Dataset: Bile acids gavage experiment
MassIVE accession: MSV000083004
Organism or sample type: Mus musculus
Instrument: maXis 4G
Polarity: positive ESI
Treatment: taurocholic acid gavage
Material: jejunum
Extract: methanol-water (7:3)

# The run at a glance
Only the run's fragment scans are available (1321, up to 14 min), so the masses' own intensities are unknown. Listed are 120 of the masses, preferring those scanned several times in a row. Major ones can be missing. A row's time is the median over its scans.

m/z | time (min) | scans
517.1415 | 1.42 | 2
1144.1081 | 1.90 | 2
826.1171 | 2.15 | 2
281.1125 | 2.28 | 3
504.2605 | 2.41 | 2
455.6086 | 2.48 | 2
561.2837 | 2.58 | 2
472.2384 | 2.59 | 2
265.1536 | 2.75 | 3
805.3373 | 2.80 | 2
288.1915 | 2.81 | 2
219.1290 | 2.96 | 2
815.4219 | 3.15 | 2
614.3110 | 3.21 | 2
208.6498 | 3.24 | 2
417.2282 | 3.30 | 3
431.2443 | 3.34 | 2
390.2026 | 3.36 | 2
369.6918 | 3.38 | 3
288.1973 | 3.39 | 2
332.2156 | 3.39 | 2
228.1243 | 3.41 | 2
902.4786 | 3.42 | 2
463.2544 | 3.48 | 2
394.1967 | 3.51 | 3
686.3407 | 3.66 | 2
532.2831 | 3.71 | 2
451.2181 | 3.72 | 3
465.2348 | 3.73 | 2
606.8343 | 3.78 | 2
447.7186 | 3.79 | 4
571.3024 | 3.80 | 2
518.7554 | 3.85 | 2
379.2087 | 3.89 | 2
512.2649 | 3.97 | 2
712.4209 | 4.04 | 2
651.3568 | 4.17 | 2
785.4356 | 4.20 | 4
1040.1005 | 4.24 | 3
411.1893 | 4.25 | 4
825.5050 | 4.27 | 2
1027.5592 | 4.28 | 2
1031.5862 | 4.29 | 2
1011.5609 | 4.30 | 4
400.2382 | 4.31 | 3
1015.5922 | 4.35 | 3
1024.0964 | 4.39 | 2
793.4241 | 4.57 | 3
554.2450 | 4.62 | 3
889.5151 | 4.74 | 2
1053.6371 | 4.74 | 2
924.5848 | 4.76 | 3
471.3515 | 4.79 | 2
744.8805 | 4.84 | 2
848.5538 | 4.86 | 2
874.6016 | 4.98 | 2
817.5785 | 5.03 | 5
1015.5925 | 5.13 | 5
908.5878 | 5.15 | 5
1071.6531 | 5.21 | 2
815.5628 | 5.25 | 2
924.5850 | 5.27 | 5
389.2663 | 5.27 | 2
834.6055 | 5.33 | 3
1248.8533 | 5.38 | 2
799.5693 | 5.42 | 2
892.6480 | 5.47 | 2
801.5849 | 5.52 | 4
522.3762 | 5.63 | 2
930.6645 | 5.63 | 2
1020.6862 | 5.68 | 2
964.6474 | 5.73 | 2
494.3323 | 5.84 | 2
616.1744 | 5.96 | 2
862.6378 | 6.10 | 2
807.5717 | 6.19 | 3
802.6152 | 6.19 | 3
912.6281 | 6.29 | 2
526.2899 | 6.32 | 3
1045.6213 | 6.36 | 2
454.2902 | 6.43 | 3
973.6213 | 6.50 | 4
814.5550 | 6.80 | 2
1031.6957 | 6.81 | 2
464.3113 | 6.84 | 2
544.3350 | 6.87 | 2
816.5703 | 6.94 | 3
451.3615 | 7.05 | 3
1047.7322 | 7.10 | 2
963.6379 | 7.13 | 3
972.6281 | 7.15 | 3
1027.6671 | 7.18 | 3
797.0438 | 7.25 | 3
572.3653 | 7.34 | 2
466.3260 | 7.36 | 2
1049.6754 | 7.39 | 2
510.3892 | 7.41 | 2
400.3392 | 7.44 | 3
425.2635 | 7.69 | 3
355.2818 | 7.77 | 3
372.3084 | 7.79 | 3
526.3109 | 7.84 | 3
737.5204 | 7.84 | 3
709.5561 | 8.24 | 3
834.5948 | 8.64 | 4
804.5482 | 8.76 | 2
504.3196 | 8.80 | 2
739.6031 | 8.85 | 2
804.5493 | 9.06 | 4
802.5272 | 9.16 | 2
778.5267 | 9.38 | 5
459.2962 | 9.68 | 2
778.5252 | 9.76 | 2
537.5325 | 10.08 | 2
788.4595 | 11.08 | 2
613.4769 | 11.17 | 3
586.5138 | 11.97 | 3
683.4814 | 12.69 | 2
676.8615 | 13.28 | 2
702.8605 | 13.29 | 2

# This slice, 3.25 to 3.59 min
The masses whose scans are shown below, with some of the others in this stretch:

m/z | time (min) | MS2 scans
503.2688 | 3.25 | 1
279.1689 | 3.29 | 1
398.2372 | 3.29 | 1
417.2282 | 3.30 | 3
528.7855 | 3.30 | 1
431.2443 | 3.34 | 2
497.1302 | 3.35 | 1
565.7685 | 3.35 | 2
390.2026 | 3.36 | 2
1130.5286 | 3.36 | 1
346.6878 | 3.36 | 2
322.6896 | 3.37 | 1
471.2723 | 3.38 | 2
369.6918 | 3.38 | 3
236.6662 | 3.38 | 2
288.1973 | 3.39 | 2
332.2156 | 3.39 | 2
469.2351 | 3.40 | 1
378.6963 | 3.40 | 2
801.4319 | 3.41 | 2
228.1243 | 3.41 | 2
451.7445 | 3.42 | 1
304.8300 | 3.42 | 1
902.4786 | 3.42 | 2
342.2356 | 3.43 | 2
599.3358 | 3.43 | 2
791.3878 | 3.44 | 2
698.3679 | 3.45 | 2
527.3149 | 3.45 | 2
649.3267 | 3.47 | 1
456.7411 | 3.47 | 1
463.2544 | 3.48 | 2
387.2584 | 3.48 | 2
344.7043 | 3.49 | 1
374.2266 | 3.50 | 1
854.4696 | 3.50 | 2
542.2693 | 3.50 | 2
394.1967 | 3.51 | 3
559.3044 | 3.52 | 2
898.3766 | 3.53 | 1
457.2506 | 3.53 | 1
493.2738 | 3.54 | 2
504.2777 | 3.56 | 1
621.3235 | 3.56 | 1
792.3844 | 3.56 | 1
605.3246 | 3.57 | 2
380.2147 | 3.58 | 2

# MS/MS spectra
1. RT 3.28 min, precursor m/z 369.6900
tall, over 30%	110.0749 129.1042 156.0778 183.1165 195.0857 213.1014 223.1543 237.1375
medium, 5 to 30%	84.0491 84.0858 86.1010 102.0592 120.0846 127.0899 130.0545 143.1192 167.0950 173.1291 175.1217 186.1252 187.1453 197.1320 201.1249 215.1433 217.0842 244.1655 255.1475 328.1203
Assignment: No formula scored well. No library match.

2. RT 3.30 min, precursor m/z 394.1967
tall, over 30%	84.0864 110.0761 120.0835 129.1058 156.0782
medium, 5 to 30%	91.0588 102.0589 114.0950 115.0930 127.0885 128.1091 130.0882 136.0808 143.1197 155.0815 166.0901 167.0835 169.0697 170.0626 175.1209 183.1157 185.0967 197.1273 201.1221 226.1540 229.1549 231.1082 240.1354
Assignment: Best ion formula, uncertain: C19H28N3O6+. A better scan would help confirm this. Much of the strong signal is not assigned to this ion.

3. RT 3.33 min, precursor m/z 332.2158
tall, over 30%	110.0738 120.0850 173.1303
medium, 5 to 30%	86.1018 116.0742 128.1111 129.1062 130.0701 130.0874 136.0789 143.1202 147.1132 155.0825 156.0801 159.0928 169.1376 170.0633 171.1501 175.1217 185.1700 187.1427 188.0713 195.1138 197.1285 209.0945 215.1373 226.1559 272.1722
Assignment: Best ion formula, uncertain: C15H30N3O5+. This spectrum alone may not be enough to confirm it. Much of the strong signal is not assigned to this ion.

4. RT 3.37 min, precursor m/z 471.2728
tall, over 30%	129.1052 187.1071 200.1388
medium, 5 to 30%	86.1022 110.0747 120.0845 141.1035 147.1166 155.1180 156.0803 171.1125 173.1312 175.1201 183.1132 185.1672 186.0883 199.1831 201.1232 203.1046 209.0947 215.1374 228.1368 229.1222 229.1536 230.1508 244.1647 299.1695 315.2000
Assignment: Low-mass fragments fit 156.0803 C11H10N+, 155.1180 C8H15N2O+, 147.1166 C11H15+. No formula scored well. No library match.

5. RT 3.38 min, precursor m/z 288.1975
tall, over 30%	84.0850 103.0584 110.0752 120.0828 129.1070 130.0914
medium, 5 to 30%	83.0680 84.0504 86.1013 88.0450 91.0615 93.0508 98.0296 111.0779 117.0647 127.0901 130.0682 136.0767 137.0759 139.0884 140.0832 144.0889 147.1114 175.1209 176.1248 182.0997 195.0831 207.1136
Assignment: No formula scored well. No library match.

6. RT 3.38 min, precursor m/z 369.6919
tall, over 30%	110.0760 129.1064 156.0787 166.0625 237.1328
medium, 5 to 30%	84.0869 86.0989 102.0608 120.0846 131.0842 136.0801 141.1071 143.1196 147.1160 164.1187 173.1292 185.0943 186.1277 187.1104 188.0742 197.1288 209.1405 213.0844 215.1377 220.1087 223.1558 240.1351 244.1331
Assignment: No formula scored well. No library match.

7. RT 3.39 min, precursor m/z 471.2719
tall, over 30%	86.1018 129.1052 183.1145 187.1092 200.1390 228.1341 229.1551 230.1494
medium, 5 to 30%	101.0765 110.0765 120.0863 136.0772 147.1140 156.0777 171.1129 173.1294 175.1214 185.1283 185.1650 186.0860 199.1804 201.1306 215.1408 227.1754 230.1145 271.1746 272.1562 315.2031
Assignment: No formula scored well. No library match.

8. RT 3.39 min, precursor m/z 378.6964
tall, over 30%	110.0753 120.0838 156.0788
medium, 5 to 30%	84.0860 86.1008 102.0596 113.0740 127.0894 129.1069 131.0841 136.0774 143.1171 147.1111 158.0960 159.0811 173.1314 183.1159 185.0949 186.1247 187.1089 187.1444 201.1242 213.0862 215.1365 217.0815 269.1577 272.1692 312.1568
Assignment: Low-mass fragments fit 158.0960 C11H12N+. No formula scored well. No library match.

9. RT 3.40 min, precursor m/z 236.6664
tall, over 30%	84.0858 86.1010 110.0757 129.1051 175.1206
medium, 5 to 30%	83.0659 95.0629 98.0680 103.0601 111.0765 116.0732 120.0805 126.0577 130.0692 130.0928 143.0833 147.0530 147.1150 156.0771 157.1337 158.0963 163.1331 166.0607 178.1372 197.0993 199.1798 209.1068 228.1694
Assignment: No formula scored well. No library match.

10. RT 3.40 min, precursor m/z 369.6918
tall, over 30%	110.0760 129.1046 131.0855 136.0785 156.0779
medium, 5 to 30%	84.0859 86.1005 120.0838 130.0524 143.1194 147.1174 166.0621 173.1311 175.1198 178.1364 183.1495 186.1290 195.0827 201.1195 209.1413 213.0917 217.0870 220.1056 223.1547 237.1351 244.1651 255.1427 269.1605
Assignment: Low-mass fragments fit 147.1174 C11H15+, 131.0855 C10H11+. No formula scored well. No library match.

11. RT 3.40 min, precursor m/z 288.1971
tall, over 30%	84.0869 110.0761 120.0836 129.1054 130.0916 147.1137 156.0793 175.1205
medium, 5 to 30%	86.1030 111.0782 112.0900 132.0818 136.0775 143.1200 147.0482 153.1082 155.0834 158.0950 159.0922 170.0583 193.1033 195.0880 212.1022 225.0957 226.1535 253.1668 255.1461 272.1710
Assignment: No formula scored well. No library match.

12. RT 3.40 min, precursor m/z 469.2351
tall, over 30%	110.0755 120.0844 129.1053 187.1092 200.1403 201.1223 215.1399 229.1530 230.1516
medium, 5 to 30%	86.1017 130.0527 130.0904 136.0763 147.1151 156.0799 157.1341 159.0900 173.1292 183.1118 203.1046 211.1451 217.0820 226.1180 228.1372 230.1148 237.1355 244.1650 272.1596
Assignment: Low-mass fragments fit 157.1341 C8H17N2O+, 136.0763 C8H10NO+. Possible markers: 136.0763 (tyrosine immonium). No formula scored well. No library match.

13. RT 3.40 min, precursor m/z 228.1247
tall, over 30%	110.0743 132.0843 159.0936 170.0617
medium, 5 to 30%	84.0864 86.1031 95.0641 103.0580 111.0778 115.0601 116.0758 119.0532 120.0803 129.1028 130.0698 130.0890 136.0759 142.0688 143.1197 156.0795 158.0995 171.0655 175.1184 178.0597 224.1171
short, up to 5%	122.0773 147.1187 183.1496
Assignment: Low-mass fragments fit 136.0759 C8H10NO+, 120.0803 C8H10N+. No formula scored well. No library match.

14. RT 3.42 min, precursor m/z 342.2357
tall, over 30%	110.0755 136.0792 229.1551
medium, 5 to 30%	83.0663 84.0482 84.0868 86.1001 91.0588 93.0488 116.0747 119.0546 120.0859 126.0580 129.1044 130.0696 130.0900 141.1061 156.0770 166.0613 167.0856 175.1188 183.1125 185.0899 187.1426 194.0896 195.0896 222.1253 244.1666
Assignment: The ion is C17H32N3O4+. A better scan would help confirm this. Much of the strong signal is not assigned to this ion.

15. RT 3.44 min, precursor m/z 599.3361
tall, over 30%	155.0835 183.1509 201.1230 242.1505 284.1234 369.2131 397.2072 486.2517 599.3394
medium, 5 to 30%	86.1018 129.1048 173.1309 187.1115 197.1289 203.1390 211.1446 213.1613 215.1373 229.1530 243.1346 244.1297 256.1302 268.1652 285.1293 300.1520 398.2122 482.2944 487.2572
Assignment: Likely formula C27H46N6O9 ([M+H]+, ion C27H47N6O9+).
Peak assignments:
  599.3394 C27H47N6O9+ precursor
  397.2072 C18H29N4O6+
  300.1520 C8H22N5O7+
  268.1652 C13H22N3O3+
  256.1302 C11H18N3O4+
  244.1297 C10H18N3O4+
  242.1505 C11H20N3O3+
  211.1446 C11H19N2O2+
  203.1390 C9H19N2O3+
  201.1230 C9H17N2O3+
  197.1289 C10H17N2O2+
  187.1115 C13H15O+

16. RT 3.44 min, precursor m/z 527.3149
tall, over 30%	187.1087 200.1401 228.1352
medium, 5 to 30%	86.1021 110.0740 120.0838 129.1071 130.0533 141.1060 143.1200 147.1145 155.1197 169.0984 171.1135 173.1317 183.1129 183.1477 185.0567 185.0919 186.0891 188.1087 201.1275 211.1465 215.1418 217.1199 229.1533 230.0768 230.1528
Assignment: Best ion formula, uncertain: C24H43N6O7+.
Peak assignments:
  230.1528 C13H18N4+•
  230.0768 C8H12N3O5+
  228.1352 C10H18N3O3+
  217.1199 C10H13N6+
  215.1418 C13H17N3+•
  201.1275 C14H17O+
  200.1401 C9H18N3O2+
  187.1087 C8H15N2O3+
  185.0919 C8H13N2O3+
  183.1129 C9H15N2O2+
  171.1135 C8H15N2O2+
  169.0984 C8H13N2O2+

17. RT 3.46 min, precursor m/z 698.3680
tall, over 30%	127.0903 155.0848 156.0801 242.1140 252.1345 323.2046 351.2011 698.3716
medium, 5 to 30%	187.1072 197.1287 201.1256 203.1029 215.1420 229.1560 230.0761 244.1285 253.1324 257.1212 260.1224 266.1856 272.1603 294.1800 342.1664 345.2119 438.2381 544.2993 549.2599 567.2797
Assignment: Best ion formula, uncertain: C31H52N7O11+.
Peak assignments:
  698.3716 C31H52N7O11+ precursor
  544.2993 C24H42N5O9+
  438.2381 C22H34N2O7+•
  351.2011 C16H31O8+
  345.2119 C13H27N7O4+•
  323.2046 C11H27N6O5+
  272.1603 C12H22N3O4+
  260.1224 C8H16N6O4+•
  252.1345 C12H18N3O3+
  242.1140 C10H16N3O4+
  230.0761 C6H10N6O4+•
  229.1560 C11H21N2O3+
  215.1420 C13H17N3+•
  203.1029 C8H15N2O4+
  201.1256 C12H15N3+•
  197.1287 C10H17N2O2+
  187.1072 C8H15N2O3+
  156.0801 C11H10N+
  155.0848 C12H11+

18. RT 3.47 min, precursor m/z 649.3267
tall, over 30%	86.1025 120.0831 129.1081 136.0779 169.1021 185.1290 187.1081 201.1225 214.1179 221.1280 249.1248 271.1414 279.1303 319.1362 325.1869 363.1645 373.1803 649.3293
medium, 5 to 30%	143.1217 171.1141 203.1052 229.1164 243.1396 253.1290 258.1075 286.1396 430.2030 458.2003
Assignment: Low-mass fragments fit 169.1021 C13H13+. No formula scored well. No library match.

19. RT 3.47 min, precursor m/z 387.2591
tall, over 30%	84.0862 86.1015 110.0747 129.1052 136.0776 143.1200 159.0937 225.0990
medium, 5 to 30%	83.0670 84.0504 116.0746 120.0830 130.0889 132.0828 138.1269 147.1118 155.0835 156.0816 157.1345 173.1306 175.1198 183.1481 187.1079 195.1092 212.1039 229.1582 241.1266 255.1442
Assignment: Low-mass fragments fit 157.1345 C8H17N2O+, 156.0816 C11H10N+. No formula scored well. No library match.

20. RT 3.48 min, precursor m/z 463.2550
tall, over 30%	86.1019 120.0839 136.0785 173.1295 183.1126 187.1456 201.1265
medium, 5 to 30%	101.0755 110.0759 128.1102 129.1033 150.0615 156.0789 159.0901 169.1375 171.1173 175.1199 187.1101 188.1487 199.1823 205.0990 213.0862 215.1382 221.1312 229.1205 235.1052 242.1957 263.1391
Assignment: Best ion formula, uncertain: C23H35N4O6+. A better scan would help confirm this.

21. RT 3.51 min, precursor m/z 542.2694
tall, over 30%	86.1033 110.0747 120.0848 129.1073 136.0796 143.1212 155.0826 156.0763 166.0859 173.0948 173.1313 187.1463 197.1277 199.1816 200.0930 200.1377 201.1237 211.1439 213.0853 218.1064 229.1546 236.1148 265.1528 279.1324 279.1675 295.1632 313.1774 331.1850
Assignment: Best ion formula, uncertain: C25H40N3O10+. A better scan would help confirm this.
Peak assignments:
  313.1774 C15H25N2O5+
  236.1148 C12H16N2O3+•
  229.1546 C11H21N2O3+
  218.1064 C12H14N2O2+•
  211.1439 C11H19N2O2+
  201.1237 C9H17N2O3+
  200.0930 C9H14NO4+
  199.1816 C11H23N2O+
  173.0948 C10H11N3+•
  166.0859 C9H12NO2+
  156.0763 C6H10N3O2+
  155.0826 C7H11N2O2+

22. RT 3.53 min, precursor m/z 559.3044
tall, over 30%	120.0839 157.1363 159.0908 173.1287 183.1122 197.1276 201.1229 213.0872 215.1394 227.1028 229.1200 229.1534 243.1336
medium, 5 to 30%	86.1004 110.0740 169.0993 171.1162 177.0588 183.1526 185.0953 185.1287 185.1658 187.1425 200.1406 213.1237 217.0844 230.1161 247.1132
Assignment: Likely formula C24H42N6O9 ([M+H]+, ion C24H43N6O9+). A better scan would help confirm this.
Ranked candidates for C24H42N6O9 [M+H]+:
  CC(C)CC(NC(=O)C(N)CC(N)=O)C(=O)NC(CC(=O)O)C(=O)NC(C(=O)NC(C(=O)O)C(C)C)C(C)C (in silico) 10%
  none of these 90%
Peak assignments:
  247.1132 C18H15O+
  243.1336 C11H19N2O4+
  229.1200 C11H13N6+
  227.1028 C10H15N2O4+
  217.0844 C9H9N6O+
  215.1394 C10H19N2O3+
  213.1237 C10H17N2O3+
  213.0872 C9H13N2O4+
  201.1229 C9H17N2O3+
  197.1276 C8H15N5O+•
  185.1658 C10H21N2O+
  185.1287 C9H17N2O2+
  185.0953 C11H11N3+•
  173.1287 C8H17N2O2+
  171.1162 C13H15+

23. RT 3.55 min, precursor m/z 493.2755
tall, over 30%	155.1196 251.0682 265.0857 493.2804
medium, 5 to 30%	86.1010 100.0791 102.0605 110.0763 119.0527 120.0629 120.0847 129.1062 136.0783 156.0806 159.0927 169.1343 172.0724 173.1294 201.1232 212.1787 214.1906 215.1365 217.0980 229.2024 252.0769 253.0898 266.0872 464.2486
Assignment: Low-mass fragments fit 169.1343 C9H17N2O+, 156.0806 C11H10N+. No formula scored well. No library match.

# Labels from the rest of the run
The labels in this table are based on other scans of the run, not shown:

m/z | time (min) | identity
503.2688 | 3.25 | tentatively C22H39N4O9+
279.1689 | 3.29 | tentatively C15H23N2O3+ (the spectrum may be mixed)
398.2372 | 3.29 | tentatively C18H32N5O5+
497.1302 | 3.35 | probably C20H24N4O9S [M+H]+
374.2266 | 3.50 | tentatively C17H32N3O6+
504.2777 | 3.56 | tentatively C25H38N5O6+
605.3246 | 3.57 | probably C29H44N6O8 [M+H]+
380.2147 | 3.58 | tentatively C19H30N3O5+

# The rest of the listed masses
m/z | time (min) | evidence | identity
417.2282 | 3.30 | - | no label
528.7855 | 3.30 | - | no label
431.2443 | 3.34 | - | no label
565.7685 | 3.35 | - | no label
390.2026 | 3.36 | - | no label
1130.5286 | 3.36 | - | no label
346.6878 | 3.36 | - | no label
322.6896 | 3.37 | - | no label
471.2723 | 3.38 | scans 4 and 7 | no label
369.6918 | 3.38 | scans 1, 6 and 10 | no label
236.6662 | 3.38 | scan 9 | no label
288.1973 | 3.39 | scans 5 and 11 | no label
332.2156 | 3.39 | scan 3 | tentatively C15H30N3O5+ (the spectrum may be mixed)
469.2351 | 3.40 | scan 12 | no label
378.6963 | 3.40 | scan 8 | no label
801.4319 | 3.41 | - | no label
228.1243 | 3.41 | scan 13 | no label
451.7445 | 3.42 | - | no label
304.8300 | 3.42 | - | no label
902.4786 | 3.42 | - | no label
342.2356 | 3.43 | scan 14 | probably C17H32N3O4+ (the spectrum may be mixed)
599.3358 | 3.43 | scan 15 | probably C27H46N6O9 [M+H]+
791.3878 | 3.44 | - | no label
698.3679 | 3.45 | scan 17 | tentatively C31H52N7O11+
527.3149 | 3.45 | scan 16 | tentatively C24H43N6O7+
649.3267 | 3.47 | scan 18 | no label
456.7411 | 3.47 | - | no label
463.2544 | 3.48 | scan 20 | tentatively C23H35N4O6+
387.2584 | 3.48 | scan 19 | no label
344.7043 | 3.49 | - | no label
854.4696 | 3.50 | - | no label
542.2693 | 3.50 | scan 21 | tentatively C25H40N3O10+
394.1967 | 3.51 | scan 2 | tentatively C19H28N3O6+ (the spectrum may be mixed)
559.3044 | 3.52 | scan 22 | probably C24H42N6O9 [M+H]+
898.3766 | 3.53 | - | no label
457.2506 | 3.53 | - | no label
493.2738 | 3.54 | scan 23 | no label
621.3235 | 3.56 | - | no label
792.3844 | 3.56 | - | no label